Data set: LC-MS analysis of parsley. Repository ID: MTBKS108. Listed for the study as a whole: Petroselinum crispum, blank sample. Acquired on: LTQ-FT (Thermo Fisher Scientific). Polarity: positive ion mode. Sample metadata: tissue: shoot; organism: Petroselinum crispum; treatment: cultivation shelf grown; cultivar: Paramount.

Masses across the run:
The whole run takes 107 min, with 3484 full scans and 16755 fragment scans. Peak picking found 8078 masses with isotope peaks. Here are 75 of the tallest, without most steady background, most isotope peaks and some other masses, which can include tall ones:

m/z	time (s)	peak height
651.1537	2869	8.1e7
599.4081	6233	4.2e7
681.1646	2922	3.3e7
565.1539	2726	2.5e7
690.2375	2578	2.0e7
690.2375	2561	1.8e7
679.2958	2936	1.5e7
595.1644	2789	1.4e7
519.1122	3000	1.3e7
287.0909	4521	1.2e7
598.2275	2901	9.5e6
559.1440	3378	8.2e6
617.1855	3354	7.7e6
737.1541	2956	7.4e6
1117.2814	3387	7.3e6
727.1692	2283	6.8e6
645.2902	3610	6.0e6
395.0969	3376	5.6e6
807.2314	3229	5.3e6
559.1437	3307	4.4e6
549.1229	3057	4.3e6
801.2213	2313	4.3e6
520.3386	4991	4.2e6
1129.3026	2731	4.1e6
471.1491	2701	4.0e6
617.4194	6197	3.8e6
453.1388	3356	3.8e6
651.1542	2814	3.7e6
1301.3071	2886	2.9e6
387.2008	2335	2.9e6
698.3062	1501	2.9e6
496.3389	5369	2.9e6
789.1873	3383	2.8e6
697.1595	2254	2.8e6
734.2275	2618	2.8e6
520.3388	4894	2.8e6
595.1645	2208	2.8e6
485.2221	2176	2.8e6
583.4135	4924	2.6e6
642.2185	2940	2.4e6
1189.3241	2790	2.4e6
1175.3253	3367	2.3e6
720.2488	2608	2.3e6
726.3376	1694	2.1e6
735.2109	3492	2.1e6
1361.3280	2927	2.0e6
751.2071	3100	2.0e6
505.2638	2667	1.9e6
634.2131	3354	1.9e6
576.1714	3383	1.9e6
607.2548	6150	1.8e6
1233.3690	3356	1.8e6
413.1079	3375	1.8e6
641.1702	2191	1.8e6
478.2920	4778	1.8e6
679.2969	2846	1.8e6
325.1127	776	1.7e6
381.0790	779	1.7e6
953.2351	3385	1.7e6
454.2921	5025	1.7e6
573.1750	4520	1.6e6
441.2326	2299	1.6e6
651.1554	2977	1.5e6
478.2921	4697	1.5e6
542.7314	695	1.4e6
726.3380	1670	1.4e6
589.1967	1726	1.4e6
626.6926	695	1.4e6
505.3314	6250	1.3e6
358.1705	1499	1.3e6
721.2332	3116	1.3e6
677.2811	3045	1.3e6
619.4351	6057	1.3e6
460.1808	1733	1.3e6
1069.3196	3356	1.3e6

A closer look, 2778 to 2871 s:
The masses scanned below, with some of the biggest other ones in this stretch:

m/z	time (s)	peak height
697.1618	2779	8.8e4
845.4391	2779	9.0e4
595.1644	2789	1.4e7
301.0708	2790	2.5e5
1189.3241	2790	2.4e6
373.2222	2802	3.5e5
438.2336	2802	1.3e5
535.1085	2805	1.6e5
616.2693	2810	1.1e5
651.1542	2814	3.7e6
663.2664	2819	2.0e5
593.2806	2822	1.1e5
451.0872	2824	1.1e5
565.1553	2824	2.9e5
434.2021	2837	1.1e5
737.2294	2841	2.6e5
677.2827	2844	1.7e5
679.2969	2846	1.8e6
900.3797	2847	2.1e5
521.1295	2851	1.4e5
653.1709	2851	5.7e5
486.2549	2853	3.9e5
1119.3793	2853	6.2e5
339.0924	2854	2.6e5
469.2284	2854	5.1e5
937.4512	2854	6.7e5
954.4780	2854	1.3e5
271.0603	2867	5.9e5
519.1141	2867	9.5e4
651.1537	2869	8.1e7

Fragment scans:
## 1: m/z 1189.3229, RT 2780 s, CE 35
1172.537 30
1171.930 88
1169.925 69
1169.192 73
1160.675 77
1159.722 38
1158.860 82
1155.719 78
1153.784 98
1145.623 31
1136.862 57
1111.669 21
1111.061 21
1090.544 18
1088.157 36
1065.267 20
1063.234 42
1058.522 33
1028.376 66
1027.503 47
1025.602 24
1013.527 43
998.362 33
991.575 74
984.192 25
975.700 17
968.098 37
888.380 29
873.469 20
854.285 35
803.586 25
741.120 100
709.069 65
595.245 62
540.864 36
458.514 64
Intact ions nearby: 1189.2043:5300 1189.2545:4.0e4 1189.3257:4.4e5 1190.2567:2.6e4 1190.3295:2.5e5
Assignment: Best ion formula, uncertain: C54H61O30+. Much of the strong signal is not assigned to this ion.

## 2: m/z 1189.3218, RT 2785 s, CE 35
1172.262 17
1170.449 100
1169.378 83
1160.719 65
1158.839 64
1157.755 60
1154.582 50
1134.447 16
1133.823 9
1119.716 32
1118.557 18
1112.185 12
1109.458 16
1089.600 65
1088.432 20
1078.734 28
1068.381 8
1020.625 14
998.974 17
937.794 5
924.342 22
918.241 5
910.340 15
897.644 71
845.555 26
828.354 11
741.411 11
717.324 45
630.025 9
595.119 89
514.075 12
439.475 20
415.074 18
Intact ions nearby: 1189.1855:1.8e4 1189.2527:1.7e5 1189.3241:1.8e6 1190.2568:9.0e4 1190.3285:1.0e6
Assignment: Best ion formula, uncertain: C54H61O30+. Much of the strong signal is not assigned to this ion.

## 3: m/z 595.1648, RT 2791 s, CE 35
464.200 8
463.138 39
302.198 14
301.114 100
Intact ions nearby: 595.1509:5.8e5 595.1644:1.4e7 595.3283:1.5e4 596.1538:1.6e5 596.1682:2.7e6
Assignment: Composition C27H31O15+; not identified further. A better scan would help confirm this. Estimated probability 0.97.

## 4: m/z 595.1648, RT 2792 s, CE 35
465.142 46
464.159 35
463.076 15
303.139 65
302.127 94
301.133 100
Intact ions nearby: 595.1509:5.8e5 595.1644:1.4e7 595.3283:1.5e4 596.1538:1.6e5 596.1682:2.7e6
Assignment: Best ion formula, uncertain: C27H31O15+. A better scan would help confirm this.

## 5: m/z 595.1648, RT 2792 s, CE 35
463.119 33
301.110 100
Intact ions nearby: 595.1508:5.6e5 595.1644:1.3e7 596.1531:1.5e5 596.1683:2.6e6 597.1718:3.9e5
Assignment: Composition C27H31O15+; not identified further. A better scan would help confirm this.

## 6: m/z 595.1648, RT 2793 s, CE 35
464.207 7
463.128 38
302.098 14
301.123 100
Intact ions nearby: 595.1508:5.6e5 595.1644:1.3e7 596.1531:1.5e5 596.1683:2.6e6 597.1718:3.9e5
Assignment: Best ion formula, uncertain: C27H31O15+. A better scan would help confirm this. Estimated probability 0.80.

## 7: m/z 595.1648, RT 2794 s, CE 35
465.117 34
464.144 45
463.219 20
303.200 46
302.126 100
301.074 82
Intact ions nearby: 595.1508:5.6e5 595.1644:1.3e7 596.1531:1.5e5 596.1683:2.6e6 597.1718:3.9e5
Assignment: Best ion formula, uncertain: C27H31O15+. A better scan would help confirm this. Much of the strong signal is not assigned to this ion.

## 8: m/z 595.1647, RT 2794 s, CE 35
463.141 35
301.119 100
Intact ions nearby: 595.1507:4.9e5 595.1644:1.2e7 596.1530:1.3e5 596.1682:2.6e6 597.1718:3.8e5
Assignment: Best ion formula, uncertain: C27H31O15+. A better scan would help confirm this. Much of the strong signal is not assigned to this ion.

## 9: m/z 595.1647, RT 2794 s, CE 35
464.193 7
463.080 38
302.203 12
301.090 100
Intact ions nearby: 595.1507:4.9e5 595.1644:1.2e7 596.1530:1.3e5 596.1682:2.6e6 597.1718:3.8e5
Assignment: Best ion formula, uncertain: C27H31O15+. A better scan would help confirm this.

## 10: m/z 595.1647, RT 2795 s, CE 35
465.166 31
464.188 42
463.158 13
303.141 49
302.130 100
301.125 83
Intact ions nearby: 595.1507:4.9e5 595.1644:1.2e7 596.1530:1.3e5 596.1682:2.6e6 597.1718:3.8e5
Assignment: Best ion formula, uncertain: C27H31O15+. A better scan would help confirm this.

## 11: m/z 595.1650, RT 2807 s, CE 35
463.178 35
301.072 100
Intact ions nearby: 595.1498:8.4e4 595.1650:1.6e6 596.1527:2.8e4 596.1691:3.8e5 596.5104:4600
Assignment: Composition C27H31O15+; not identified further. Estimated probability 0.98.
Possible structures (probability): 5% Peonidin 3-O-sambubioside, COc1cc(-c2[o+]c3cc(O)cc(O)c3cc2OC2OC(CO)C(O)C(O)C2OC2OCC(O)C(O)C2O)ccc1O as [M]+; 4% COc1cc(-c2[o+]c3cc(O)cc(O)c3cc2OC2OC(CO)C(OC3OC(CO)C(O)C3O)C(O)C2O)ccc1O as [M]+; 3% COc1ccc(-c2cc(=O)c3c(O)cc(OC4OC(CO)C(OC5OCC(O)C(O)C5O)C(O)C4O)cc3o2)cc1O as [M+H]+; 88% something else

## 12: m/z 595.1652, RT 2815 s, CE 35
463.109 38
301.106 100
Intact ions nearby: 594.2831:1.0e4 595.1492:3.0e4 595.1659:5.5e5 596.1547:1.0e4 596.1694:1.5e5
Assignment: Composition C27H31O15+; not identified further. Estimated probability 0.97.

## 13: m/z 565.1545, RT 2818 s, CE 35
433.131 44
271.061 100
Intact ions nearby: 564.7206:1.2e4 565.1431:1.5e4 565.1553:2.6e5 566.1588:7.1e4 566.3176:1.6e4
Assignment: Composition C26H29O14+; not identified further. Estimated probability 0.96.
Possible structures (probability): 27% Apiin, O=c1cc(-c2ccc(O)cc2)oc2cc(OC3OC(CO)C(O)C(O)C3OC3OCC(O)(CO)C3O)cc(O)c12 as [M+H]+; 5% Pelargonidin 3-lathyroside, OCC1OC(Oc2cc3c(O)cc(O)cc3[o+]c2-c2ccc(O)cc2)C(OC2OCC(O)C(O)C2O)C(O)C1O as [M]+; 68% something else

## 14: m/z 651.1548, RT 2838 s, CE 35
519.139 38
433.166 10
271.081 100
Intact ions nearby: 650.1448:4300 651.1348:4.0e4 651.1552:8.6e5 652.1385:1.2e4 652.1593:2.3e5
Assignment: Formula candidates: C21H37N2O17P2+, score 0.12.

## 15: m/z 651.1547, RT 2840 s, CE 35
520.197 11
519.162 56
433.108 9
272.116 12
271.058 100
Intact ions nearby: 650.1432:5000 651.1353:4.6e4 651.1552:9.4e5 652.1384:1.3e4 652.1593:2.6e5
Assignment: Formula candidates: C37H26F3N2O4S+, score 0.23.

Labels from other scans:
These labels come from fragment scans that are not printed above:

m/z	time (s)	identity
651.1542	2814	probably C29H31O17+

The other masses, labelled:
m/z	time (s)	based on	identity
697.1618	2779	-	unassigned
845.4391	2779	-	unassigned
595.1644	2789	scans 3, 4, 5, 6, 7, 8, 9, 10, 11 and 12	probably C27H31O15+
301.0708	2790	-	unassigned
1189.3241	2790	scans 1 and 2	tentatively C54H61O30+ (the spectrum may be mixed)
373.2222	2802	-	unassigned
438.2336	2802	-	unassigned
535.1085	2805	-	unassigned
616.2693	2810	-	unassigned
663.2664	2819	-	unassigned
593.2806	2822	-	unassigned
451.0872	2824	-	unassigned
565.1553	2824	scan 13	C26H29O14+
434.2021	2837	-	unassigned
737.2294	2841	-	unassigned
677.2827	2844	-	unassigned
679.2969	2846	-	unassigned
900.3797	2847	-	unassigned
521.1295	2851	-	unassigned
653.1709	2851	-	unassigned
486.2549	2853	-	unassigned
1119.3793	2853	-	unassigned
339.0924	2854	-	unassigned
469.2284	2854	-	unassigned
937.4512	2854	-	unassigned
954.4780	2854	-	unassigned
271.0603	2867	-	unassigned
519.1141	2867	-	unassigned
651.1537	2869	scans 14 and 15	unassigned